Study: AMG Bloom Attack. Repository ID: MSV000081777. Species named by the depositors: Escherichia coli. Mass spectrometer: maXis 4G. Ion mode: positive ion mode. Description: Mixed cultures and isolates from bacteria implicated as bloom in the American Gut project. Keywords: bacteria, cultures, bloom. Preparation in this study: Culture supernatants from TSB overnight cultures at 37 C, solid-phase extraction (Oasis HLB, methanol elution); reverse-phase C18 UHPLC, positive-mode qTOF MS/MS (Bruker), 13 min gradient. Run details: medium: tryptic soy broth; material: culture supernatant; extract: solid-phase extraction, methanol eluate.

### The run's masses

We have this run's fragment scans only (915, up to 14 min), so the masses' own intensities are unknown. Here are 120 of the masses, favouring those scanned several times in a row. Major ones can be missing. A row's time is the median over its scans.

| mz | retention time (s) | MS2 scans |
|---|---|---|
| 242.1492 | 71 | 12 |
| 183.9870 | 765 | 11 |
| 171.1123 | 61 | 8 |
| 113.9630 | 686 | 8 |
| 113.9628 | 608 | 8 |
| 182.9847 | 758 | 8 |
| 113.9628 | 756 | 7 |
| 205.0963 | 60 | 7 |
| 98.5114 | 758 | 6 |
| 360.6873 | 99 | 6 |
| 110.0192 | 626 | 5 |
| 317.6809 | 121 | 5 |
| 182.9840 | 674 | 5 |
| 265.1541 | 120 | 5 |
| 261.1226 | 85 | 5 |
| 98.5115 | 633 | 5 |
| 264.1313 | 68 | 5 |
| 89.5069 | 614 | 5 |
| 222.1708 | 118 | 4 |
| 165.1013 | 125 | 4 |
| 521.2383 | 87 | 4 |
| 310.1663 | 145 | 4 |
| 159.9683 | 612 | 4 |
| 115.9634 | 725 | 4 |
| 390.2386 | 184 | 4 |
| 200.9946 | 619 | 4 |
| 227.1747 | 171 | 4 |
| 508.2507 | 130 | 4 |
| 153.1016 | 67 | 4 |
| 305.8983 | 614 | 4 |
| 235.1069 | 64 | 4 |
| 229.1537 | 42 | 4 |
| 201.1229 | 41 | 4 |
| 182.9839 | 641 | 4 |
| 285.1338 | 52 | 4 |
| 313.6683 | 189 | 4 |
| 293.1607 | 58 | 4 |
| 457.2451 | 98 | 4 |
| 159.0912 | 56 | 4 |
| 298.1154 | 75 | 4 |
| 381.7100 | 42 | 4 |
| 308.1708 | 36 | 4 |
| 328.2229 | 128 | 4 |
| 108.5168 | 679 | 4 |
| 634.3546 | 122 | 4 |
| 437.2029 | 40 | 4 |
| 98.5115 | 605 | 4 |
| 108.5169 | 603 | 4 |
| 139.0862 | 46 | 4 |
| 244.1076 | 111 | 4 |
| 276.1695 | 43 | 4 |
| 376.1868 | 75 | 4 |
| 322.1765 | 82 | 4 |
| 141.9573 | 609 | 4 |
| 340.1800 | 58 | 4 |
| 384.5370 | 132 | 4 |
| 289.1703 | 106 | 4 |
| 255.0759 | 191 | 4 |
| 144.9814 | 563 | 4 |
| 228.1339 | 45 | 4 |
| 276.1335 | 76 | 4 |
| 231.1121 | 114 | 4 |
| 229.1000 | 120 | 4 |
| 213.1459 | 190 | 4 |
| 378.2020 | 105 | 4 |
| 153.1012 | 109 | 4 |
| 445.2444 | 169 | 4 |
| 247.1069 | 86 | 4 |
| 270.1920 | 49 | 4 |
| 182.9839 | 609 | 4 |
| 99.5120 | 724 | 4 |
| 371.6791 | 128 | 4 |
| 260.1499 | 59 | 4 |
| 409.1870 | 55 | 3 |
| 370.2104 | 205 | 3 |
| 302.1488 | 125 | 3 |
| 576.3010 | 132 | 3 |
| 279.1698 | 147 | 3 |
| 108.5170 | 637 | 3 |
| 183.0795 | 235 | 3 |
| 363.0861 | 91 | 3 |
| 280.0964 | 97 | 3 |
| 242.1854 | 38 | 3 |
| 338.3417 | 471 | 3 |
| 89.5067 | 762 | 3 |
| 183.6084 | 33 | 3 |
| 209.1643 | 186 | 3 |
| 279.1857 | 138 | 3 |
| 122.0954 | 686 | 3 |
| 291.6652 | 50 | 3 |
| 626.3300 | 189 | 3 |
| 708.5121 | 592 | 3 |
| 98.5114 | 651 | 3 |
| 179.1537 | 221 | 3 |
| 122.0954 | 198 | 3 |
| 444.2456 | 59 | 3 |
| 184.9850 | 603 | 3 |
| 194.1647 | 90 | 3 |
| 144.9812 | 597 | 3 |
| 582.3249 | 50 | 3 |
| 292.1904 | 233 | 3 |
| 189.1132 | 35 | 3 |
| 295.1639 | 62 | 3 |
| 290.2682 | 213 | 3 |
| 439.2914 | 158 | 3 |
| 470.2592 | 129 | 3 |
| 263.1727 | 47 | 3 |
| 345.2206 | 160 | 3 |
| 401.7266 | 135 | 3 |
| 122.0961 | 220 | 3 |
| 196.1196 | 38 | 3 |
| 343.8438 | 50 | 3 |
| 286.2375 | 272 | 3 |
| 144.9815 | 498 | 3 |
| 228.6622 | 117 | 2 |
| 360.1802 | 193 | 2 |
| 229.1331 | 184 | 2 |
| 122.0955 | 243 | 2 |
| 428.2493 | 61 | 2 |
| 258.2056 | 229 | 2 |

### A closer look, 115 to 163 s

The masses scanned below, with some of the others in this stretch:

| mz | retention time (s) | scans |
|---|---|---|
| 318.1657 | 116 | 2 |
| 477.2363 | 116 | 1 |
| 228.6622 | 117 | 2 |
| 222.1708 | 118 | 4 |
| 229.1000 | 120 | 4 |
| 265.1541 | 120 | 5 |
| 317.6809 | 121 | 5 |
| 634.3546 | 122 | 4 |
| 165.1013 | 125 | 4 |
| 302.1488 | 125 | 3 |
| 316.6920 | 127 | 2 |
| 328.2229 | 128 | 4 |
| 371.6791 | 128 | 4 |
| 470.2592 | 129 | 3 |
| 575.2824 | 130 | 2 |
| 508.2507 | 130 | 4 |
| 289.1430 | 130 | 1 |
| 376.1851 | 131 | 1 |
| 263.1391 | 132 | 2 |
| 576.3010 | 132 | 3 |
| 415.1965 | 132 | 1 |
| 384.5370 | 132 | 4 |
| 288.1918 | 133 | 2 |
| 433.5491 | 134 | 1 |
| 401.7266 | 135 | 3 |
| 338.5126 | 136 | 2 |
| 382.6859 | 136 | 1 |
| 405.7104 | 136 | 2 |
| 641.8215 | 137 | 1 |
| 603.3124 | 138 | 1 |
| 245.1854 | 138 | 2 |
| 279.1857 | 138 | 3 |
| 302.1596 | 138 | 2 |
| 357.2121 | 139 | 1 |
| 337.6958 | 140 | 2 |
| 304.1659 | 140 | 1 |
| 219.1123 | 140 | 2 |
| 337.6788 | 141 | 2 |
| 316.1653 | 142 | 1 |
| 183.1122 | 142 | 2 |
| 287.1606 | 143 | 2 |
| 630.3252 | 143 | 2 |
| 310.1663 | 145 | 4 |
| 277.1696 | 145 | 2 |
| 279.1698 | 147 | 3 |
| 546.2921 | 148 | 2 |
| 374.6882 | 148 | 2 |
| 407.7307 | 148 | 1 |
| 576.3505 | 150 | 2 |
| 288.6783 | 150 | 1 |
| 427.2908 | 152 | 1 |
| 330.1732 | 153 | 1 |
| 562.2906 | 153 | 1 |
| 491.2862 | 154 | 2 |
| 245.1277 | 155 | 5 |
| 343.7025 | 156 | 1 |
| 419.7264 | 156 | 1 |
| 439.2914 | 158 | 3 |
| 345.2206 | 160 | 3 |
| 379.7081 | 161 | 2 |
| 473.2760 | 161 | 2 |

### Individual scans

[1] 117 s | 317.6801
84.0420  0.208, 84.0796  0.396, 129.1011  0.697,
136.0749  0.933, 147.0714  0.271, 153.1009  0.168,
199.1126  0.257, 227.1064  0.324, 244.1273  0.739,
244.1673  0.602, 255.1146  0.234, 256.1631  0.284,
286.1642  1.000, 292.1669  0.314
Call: Fragments with one fitting formula: 84.0796 C5H10N+.

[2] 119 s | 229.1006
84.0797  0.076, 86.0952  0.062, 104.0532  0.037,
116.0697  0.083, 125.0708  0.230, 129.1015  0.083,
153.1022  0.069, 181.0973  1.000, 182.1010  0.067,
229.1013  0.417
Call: Likely formula C10H16N2O2S ([M+H]+, ion C10H17N2O2S+). Estimated probability 0.96. Likely class: Carboxylic acids and derivatives.
Peak assignments:
- 84.0797 = C5H10N+ (loss of C5H7NO2S)
- 86.0952 = C5H12N+ (loss of C5H5NO2S)
- 116.0697 = C5H10NO2+ (loss of C5H7NS)
- 125.0708 = C6H9N2O+ (loss of C4H8OS)
- 129.1015 = C6H13N2O+ (loss of C4H4OS)
- 153.1022 = C8H13N2O+ (loss of C2H4OS)
- 181.0973 = C9H13N2O2+ (loss of CH4S)
- 229.1013 = C10H17N2O2S+ (precursor)
Possible structures for C10H16N2O2S [M+H]+ (probability):
- cyclo(methionylpropyl), CSCCC1NC(=O)C2CCCN2C1=O: 47%
- other: 53%

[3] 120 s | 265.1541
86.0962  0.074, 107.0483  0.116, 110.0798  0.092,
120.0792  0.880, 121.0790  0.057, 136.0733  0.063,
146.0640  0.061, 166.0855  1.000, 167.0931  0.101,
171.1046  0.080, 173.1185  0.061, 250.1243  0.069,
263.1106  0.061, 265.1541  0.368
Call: Likely formula C14H20N2O3 ([M+H]+, ion C14H21N2O3+). Estimated probability 0.94. Likely class: Carboxylic acids and derivatives.
Peak assignments:
- 86.0962 = C5H12N+ (loss of C9H9NO3)
- 107.0483 = C7H7O+ (loss of C7H14N2O2)
- 120.0792 = C8H10N+ (loss of C6H11NO3)
- 166.0855 = C9H12NO2+ (loss of C5H9NO)
- 265.1541 = C14H21N2O3+ (precursor)

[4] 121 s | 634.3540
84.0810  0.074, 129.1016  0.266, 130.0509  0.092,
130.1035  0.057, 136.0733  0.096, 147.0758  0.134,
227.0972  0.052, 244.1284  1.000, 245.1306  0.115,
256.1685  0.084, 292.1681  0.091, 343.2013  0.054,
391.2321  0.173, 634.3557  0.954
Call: Likely formula C30H47N7O8 ([M+H]+, ion C30H48N7O8+). Estimated probability 0.96. Likely class: Carboxylic acids and derivatives.
Peak assignments:
- 84.0810 = C5H10N+
- 129.1016 = C6H13N2O+
- 130.0509 = C5H8NO3+
- 147.0758 = C5H11N2O3+
- 227.0972 = C5H15N4O6+
- 256.1685 = C17H22NO+
- 292.1681 = C20H22NO+
- 634.3557 = C30H48N7O8+ (precursor)
Possible structures for C30H47N7O8 [M+H]+ (probability):
- CC(C)C(NC(=O)C(CCCCN)NC(=O)C(N)Cc1ccc(O)cc1)C(=O)N1CCCC1C(=O)NC(CCC(N)=O)C(=O)O (in silico): 21%
- CC(C)C(NC(=O)C(Cc1ccc(O)cc1)NC(=O)C(N)CCCCN)C(=O)N1CCCC1C(=O)NC(CCC(N)=O)C(=O)O (in silico): 4%
- other: 75%

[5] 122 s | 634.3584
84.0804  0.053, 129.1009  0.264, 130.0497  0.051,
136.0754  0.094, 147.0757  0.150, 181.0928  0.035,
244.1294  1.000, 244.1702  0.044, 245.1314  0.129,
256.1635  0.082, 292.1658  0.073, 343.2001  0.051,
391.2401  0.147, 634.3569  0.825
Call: Likely formula C30H47N7O8 ([M+H]+, ion C30H48N7O8+). Estimated probability 0.96. Likely class: Carboxylic acids and derivatives.
Peak assignments:
- 84.0804 = C5H10N+
- 129.1009 = C6H13N2O+
- 130.0497 = C5H8NO3+
- 136.0754 = C8H10NO+
- 147.0757 = C5H11N2O3+
- 244.1702 = C16H22NO+
- 256.1635 = C12H22N3O3+
- 343.2001 = C20H27N2O3+
- 634.3569 = C30H48N7O8+ (precursor)
Possible structures for C30H47N7O8 [M+H]+ (probability):
- CC(C)C(NC(=O)C(CCCCN)NC(=O)C(N)Cc1ccc(O)cc1)C(=O)N1CCCC1C(=O)NC(CCC(N)=O)C(=O)O (in silico): 21%
- CC(C)C(NC(=O)C(Cc1ccc(O)cc1)NC(=O)C(N)CCCCN)C(=O)N1CCCC1C(=O)NC(CCC(N)=O)C(=O)O (in silico): 4%
- other: 75%

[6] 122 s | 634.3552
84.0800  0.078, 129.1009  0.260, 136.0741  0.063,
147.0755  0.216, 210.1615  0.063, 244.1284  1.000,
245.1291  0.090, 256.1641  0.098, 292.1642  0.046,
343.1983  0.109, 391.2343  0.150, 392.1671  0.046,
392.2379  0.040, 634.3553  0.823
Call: Likely formula C30H47N7O8 ([M+H]+, ion C30H48N7O8+). Estimated probability 0.96. Likely class: Carboxylic acids and derivatives.
Peak assignments:
- 84.0800 = C5H10N+
- 129.1009 = C6H13N2O+
- 136.0741 = C8H10NO+
- 147.0755 = C5H11N2O3+
- 256.1641 = C12H22N3O3+
- 292.1642 = C15H22N3O3+
- 634.3553 = C30H48N7O8+ (precursor)
Possible structures for C30H47N7O8 [M+H]+ (probability):
- CC(C)C(NC(=O)C(CCCCN)NC(=O)C(N)Cc1ccc(O)cc1)C(=O)N1CCCC1C(=O)NC(CCC(N)=O)C(=O)O (in silico): 21%
- CC(C)C(NC(=O)C(Cc1ccc(O)cc1)NC(=O)C(N)CCCCN)C(=O)N1CCCC1C(=O)NC(CCC(N)=O)C(=O)O (in silico): 4%
- other: 75%

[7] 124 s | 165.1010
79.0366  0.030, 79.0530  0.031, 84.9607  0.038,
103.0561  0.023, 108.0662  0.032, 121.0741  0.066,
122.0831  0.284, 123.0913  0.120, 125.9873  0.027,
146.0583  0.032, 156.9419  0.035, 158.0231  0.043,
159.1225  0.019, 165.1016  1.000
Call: Likely formula C9H12N2O ([M+H]+, ion C9H13N2O+). Estimated probability 0.92. Likely class: Diazines.
Peak assignments:
- 79.0530 = C6H7+ (loss of C3H6N2O)
- 121.0741 = C7H9N2+ (loss of C2H4O)
- 123.0913 = C7H11N2+ (loss of C2H2O)
- 165.1016 = C9H13N2O+ (precursor)

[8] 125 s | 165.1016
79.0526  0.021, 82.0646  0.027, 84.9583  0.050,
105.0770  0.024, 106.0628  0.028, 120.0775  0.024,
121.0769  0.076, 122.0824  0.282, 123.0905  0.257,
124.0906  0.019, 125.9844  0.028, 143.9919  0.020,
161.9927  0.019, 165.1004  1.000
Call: Likely formula C9H12N2O ([M+H]+, ion C9H13N2O+). Estimated probability 0.96. Likely class: Diazines.
Peak assignments:
- 79.0526 = C6H7+ (loss of C3H6N2O)
- 82.0646 = C5H8N+ (loss of C4H5NO)
- 121.0769 = C7H9N2+ (loss of C2H4O)
- 123.0905 = C7H11N2+ (loss of C2H2O)
- 165.1004 = C9H13N2O+ (precursor)

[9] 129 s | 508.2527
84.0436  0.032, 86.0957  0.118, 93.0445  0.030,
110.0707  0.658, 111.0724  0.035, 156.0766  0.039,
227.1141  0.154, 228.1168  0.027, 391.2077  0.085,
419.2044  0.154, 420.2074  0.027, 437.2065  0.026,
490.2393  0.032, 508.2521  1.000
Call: Likely formula C22H33N7O7 ([M+H]+, ion C22H34N7O7+). Estimated probability 0.93. Likely class: Polypeptides.
Peak assignments:
- 84.0436 = C4H6NO+
- 86.0957 = C5H12N+
- 93.0445 = C5H5N2+
- 110.0707 = C5H8N3+
- 156.0766 = C6H10N3O2+
- 227.1141 = C9H15N4O3+
- 391.2077 = C18H27N6O4+ (loss of C4H7NO3)
- 490.2393 = C22H32N7O6+ (loss of H2O)
- 508.2521 = C22H34N7O7+ (precursor)
Possible structures for C22H33N7O7 [M+H]+ (probability):
- CCC(C)C(NC(=O)CNC(=O)C1CCC(=O)N1)C(=O)NC(Cc1cnc[nH]1)C(=O)NC(C)C(=O)O (in silico): 21%
- other: 79%

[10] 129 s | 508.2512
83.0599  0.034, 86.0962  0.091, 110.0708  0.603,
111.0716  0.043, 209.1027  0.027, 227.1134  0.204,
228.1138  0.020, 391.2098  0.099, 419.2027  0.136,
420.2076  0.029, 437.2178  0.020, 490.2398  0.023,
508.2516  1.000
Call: Likely formula C22H33N7O7 ([M+H]+, ion C22H34N7O7+). Estimated probability 0.94. Likely class: Polypeptides.
Peak assignments:
- 83.0599 = C4H7N2+
- 86.0962 = C5H12N+
- 110.0708 = C5H8N3+
- 419.2027 = C19H27N6O5+ (loss of C3H7NO2)
- 508.2516 = C22H34N7O7+ (precursor)
Possible structures for C22H33N7O7 [M+H]+ (probability):
- CCC(C)C(NC(=O)CNC(=O)C1CCC(=O)N1)C(=O)NC(Cc1cnc[nH]1)C(=O)NC(C)C(=O)O (in silico): 21%
- other: 79%

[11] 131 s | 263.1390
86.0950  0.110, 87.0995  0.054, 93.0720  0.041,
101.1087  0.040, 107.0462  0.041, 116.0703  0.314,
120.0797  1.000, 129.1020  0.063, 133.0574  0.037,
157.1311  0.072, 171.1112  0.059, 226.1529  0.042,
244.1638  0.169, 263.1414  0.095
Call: Likely formula C14H18N2O3 ([M+H]+, ion C14H19N2O3+). Estimated probability 0.78. Likely class: Carboxylic acids and derivatives.
Peak assignments:
- 86.0950 = C5H12N+ (loss of C9H7NO3)
- 107.0462 = C2H7N2O3+ (loss of C12H12)
- 116.0703 = C5H10NO2+ (loss of C9H9NO)
- 120.0797 = C8H10N+ (loss of C6H9NO3)
- 129.1020 = C6H13N2O+ (loss of C8H6O2)
- 171.1112 = C8H15N2O2+ (loss of C6H4O)

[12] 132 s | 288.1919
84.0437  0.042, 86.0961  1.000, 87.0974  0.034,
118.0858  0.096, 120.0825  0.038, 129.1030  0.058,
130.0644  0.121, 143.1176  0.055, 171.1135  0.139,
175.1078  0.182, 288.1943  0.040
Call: Likely formula C13H25N3O4 ([M+H]+, ion C13H26N3O4+). Estimated probability 0.97.
Peak assignments:
- 84.0437 = C4H6NO+
- 86.0961 = C5H12N+
- 118.0858 = C5H12NO2+ (loss of C8H14N2O2)
- 129.1030 = C6H13N2O+ (loss of C7H13NO3)
- 130.0644 = C9H8N+
- 143.1176 = C7H15N2O+ (loss of C6H11NO3)
- 171.1135 = C8H15N2O2+ (loss of C5H11NO2)
- 175.1078 = C7H15N2O3+ (loss of C6H11NO)
Possible structures for C13H25N3O4 [M+H]+ (probability):
- Gly-Val-Leu, CC(C)CC(NC(=O)C(NC(=O)CN)C(C)C)C(=O)O: 10%
- Gly-Leu-Val, CC(C)CC(NC(=O)CN)C(=O)NC(C(=O)O)C(C)C: 8%
- Leu-Gly-Val, CC(C)CC(N)C(=O)NCC(=O)NC(C(=O)O)C(C)C: 7%
- Gly-Ile-Val, CCC(C)C(NC(=O)CN)C(=O)NC(C(=O)O)C(C)C: 6%
- Gly-Val-Ile, CCC(C)C(NC(=O)C(NC(=O)CN)C(C)C)C(=O)O: 5%
- other: 64%

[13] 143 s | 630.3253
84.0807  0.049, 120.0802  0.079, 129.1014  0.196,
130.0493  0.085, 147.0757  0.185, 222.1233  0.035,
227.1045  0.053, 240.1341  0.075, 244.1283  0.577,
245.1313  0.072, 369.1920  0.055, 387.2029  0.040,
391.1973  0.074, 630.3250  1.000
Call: Likely formula C30H43N7O8 ([M+H]+, ion C30H44N7O8+). Estimated probability 0.95. Likely class: Polypeptides.
Peak assignments:
- 84.0807 = C5H10N+
- 120.0802 = C8H10N+
- 129.1014 = C6H13N2O+
- 130.0493 = C5H8NO3+
- 147.0757 = C5H11N2O3+
- 222.1233 = C11H16N3O2+
- 240.1341 = C11H18N3O3+
- 630.3250 = C30H44N7O8+ (precursor)
Possible structures for C30H43N7O8 [M+H]+ (probability):
- NCCCCC(NC(=O)C1CCC(=O)N1)C(=O)NC(Cc1ccccc1)C(=O)N1CCCC1C(=O)NC(CCC(N)=O)C(=O)O (in silico): 23%
- other: 77%

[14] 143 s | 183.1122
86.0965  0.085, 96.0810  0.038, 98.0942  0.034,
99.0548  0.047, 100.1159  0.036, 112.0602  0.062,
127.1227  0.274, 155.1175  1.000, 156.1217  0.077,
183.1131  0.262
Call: Composition C9H15N2O2+; not identified further. Estimated probability 0.99.
Peak assignments:
- 86.0965 = C5H12N+ (loss of C4H3NO2)
- 99.0548 = C4H7N2O+ (loss of C5H8O)
- 127.1227 = C7H15N2+ (loss of C2O2)
- 155.1175 = C8H15N2O+ (loss of CO)
- 183.1131 = C9H15N2O2+ (precursor)

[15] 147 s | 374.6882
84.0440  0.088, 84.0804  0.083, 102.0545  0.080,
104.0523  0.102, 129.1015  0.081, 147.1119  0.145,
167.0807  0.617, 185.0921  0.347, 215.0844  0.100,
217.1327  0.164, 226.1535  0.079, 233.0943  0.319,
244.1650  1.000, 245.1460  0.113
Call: Fragments with one fitting formula: 102.0545 C4H8NO2+, 84.0804 C5H10N+.

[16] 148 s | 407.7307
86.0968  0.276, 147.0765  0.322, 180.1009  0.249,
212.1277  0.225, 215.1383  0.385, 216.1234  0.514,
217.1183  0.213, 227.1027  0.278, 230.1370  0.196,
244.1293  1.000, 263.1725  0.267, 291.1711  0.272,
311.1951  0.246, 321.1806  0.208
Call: Fragments with one fitting formula: 86.0968 C5H12N+.

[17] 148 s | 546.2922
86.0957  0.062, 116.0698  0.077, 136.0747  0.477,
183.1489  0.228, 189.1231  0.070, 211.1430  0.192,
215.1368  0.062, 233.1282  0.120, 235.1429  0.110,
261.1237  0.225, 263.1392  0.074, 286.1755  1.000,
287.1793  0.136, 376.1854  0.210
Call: Likely formula C27H39N5O7 ([M+H]+, ion C27H40N5O7+). Estimated probability 0.96. Likely class: Polypeptides.
Peak assignments:
- 86.0957 = C5H12N+
- 116.0698 = C5H10NO2+
- 136.0747 = C8H10NO+
- 183.1489 = C10H19N2O+
- 189.1231 = C8H17N2O3+
- 211.1430 = C11H19N2O2+
- 233.1282 = C13H17N2O2+
- 235.1429 = C13H19N2O2+
- 286.1755 = C13H24N3O4+

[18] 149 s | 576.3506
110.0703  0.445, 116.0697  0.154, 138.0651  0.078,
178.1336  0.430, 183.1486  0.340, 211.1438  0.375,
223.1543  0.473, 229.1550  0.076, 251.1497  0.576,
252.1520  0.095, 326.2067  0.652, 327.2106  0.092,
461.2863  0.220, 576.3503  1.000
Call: Likely formula C28H45N7O6 ([M+H]+, ion C28H46N7O6+). Estimated probability 0.99. Likely class: Polypeptides.
Peak assignments:
- 110.0703 = C5H8N3+
- 116.0697 = C5H10NO2+
- 138.0651 = C6H8N3O+
- 178.1336 = C10H16N3+
- 183.1486 = C10H19N2O+
- 211.1438 = C11H19N2O2+
- 229.1550 = C11H21N2O3+
- 576.3503 = C28H46N7O6+ (precursor)
Possible structures for C28H45N7O6 [M+H]+ (probability):
- CC(C)CC(NC(=O)C1CCCN1C(=O)C(CC(C)C)NC(=O)C(N)Cc1cnc[nH]1)C(=O)N1CCCC1C(=O)O: 13%
- CCC(C)C(NC(=O)C1CCCN1C(=O)C(NC(=O)C(N)Cc1cnc[nH]1)C(C)CC)C(=O)N1CCCC1C(=O)O (in silico): 4%
- CCC(C)C(NC(=O)C(N)Cc1cnc[nH]1)C(=O)N1CCCC1C(=O)NC(CC(C)C)C(=O)N1CCCC1C(=O)O (in silico): 3%
- other: 80%

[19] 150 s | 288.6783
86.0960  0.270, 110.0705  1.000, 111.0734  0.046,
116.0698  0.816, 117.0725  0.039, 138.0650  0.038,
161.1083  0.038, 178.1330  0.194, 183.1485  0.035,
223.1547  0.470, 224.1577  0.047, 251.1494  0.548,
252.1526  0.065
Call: Fragments with one fitting formula: 86.0960 C5H12N+.

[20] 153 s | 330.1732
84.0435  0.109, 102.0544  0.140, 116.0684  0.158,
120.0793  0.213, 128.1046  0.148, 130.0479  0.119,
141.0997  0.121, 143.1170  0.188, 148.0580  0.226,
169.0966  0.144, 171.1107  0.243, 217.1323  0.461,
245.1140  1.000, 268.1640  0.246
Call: Fragments with one fitting formula: 116.0684 C5H10NO2+, 102.0544 C4H8NO2+.

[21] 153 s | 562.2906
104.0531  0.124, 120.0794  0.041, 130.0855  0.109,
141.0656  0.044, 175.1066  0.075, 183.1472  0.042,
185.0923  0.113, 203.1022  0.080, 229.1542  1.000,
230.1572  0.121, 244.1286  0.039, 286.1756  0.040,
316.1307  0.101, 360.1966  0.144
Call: Likely formula C24H43N5O8S ([M+H]+, ion C24H44N5O8S+). Estimated probability 0.88.
Peak assignments:
- 104.0531 = C4H10NS+
- 120.0794 = C8H10N+
- 130.0855 = C6H12NO2+
- 141.0656 = C6H9N2O2+
- 175.1066 = C7H15N2O3+
- 185.0923 = C8H13N2O3+
- 203.1022 = C8H15N2O4+
- 229.1542 = C11H21N2O3+
- 316.1307 = C13H22N3O4S+

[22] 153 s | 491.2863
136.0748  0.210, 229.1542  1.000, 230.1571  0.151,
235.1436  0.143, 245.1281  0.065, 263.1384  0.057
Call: Composition C25H39N4O6+; not identified further. Estimated probability 0.99. Likely class: Carboxylic acids and derivatives.
Peak assignments:
- 136.0748 = C8H10NO+
- 229.1542 = C11H21N2O3+
- 235.1436 = C13H19N2O2+
- 245.1281 = C14H17N2O2+
- 263.1384 = C14H19N2O3+

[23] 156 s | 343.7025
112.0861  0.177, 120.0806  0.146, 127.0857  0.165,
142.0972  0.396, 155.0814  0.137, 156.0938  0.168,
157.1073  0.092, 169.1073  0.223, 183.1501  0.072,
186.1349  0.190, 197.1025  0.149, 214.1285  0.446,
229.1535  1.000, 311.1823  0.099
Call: Fragments with one fitting formula: 120.0806 C8H10N+.

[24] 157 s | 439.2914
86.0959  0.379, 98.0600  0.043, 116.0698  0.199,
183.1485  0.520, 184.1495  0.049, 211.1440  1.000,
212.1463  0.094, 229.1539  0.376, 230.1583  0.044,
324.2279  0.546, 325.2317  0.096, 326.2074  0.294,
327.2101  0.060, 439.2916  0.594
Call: Likely formula C22H38N4O5 ([M+H]+, ion C22H39N4O5+). Estimated probability 0.99. Likely class: Polypeptides.
Peak assignments:
- 86.0959 = C5H12N+
- 98.0600 = C5H8NO+
- 116.0698 = C5H10NO2+
- 183.1485 = C10H19N2O+
- 211.1440 = C11H19N2O2+
- 229.1539 = C11H21N2O3+
- 324.2279 = C17H30N3O3+ (loss of C5H9NO2)
- 439.2916 = C22H39N4O5+ (precursor)
Possible structures for C22H38N4O5 [M+H]+ (probability):
- CC(C)CC(N)C(=O)N1CCCC1C(=O)NC(CC(C)C)C(=O)N1CCCC1C(=O)O (in silico): 7%
- CCC(C)C(N)C(=O)N1CCCC1C(=O)NC(CC(C)C)C(=O)N1CCCC1C(=O)O (in silico): 4%
- CCC(C)C(NC(=O)C1CCCN1C(=O)C(N)CC(C)C)C(=O)N1CCCC1C(=O)O (in silico): 3%
- other: 86%

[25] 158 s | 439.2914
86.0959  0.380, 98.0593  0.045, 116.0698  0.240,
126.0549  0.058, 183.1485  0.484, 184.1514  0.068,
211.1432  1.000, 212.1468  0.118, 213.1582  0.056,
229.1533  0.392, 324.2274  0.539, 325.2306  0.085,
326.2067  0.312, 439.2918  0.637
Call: Likely formula C22H38N4O5 ([M+H]+, ion C22H39N4O5+). Estimated probability 0.98. Likely class: Polypeptides.
Peak assignments:
- 86.0959 = C5H12N+
- 98.0593 = C5H8NO+
- 116.0698 = C5H10NO2+
- 126.0549 = C6H8NO2+
- 183.1485 = C10H19N2O+
- 211.1432 = C11H19N2O2+
- 213.1582 = C11H21N2O2+
- 229.1533 = C11H21N2O3+
- 324.2274 = C17H30N3O3+ (loss of C5H9NO2)
- 439.2918 = C22H39N4O5+ (precursor)
Possible structures for C22H38N4O5 [M+H]+ (probability):
- CC(C)CC(N)C(=O)N1CCCC1C(=O)NC(CC(C)C)C(=O)N1CCCC1C(=O)O (in silico): 7%
- CCC(C)C(N)C(=O)N1CCCC1C(=O)NC(CC(C)C)C(=O)N1CCCC1C(=O)O (in silico): 4%
- CCC(C)C(NC(=O)C1CCCN1C(=O)C(N)CC(C)C)C(=O)N1CCCC1C(=O)O (in silico): 3%
- other: 86%

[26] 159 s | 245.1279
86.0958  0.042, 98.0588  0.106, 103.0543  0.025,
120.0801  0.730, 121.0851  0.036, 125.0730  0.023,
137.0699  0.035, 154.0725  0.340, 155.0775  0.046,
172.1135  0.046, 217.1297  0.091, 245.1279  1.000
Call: Composition C14H17N2O2+; not identified further. Estimated probability 1.00. Likely class: Carboxylic acids and derivatives.
Peak assignments:
- 86.0958 = C5H12N+ (loss of C9H5NO2)
- 98.0588 = C5H8NO+ (loss of C9H9NO)
- 120.0801 = C8H10N+ (loss of C6H7NO2)
- 137.0699 = C7H9N2O+ (loss of C7H8O)
- 245.1279 = C14H17N2O2+ (precursor)

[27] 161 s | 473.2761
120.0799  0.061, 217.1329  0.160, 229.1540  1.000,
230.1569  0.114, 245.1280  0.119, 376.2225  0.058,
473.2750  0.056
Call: Likely formula C25H36N4O5 ([M+H]+, ion C25H37N4O5+). Estimated probability 1.00. Likely class: Polypeptides.
Peak assignments:
- 120.0799 = C8H10N+
- 217.1329 = C13H17N2O+
- 229.1540 = C11H21N2O3+
- 245.1280 = C14H17N2O2+
- 376.2225 = C20H30N3O4+ (loss of C5H7NO)
- 473.2750 = C25H37N4O5+ (precursor)
Possible structures for C25H36N4O5 [M+H]+ (probability):
- CCC(C)C(NC(=O)C1CCCN1C(=O)C(Cc1ccccc1)NC(=O)C1CCCN1)C(=O)O (in silico): 19%
- CC(C)CC(NC(=O)C1CCCN1C(=O)C(Cc1ccccc1)NC(=O)C1CCCN1)C(=O)O (in silico): 3%
- other: 78%

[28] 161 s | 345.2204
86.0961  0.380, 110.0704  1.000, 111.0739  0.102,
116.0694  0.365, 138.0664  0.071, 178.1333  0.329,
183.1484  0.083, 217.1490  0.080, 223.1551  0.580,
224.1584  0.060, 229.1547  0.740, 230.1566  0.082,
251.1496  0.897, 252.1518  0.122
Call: Probably not a sample metabolite as such: magnesium adduct ion, MgC13H34N2O5Na+. Estimated probability 0.51.

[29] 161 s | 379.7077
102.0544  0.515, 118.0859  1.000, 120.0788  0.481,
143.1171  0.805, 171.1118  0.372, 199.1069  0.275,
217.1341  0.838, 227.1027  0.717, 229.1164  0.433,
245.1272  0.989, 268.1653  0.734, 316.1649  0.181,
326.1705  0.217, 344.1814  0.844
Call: Fragments with one fitting formula: 118.0859 C5H12NO2+, 102.0544 C4H8NO2+.

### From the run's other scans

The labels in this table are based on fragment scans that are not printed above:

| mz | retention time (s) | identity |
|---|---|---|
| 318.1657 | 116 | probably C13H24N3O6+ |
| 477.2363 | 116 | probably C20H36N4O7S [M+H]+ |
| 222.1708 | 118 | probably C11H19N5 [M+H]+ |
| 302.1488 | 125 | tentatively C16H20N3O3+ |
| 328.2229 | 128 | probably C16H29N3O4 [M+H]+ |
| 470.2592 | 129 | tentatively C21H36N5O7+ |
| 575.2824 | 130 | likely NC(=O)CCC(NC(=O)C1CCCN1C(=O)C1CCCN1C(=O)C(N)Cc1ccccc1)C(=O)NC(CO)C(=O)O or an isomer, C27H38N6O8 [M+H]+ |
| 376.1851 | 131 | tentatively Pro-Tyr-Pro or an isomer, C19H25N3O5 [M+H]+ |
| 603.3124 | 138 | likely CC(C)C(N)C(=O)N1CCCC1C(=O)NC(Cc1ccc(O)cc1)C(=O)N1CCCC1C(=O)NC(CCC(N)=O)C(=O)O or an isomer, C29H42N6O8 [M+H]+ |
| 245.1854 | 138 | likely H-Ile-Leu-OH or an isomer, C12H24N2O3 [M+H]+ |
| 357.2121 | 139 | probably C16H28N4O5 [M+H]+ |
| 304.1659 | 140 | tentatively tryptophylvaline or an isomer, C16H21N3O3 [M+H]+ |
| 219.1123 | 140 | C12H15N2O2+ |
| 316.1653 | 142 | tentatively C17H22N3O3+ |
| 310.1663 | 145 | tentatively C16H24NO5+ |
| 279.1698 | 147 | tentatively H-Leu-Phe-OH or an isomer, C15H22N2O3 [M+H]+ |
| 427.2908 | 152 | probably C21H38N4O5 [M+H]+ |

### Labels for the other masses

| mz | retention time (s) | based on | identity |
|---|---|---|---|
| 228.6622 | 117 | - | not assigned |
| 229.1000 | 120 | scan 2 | probably C10H16N2O2S [M+H]+ |
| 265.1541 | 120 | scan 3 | probably C14H20N2O3 [M+H]+ |
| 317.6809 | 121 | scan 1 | not assigned |
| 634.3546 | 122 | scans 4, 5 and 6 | probably C30H47N7O8 [M+H]+ |
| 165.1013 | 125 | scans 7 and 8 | probably C9H12N2O [M+H]+ |
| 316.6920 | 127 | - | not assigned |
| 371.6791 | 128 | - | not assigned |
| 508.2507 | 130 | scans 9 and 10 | probably C22H33N7O7 [M+H]+ |
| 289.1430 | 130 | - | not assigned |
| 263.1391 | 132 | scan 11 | probably C14H18N2O3 [M+H]+ |
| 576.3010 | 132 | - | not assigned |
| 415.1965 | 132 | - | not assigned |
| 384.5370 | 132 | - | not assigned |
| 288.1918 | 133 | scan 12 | probably C13H25N3O4 [M+H]+ |
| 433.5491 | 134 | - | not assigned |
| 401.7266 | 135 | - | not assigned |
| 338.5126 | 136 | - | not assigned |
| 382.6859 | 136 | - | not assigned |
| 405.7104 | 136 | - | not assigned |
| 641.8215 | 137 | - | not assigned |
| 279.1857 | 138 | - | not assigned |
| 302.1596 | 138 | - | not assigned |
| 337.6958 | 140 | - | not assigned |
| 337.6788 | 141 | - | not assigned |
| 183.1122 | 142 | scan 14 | C9H15N2O2+ |
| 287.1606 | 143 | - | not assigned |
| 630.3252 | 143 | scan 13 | probably C30H43N7O8 [M+H]+ |
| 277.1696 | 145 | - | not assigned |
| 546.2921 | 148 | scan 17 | probably C27H39N5O7 [M+H]+ |
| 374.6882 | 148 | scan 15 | not assigned |
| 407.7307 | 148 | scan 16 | not assigned |
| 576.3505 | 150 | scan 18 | probably C28H45N7O6 [M+H]+ |
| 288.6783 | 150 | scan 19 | not assigned |
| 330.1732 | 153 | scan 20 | not assigned |
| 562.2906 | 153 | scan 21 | probably C24H43N5O8S [M+H]+ |
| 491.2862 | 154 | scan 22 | C25H39N4O6+ |
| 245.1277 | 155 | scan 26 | C14H17N2O2+ |
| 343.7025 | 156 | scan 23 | not assigned |
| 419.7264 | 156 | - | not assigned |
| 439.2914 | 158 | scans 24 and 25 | probably C22H38N4O5 [M+H]+ |
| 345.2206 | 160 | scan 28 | probably a magnesium adduct ion |
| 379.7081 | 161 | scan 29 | not assigned |
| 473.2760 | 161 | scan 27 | probably C25H36N4O5 [M+H]+ |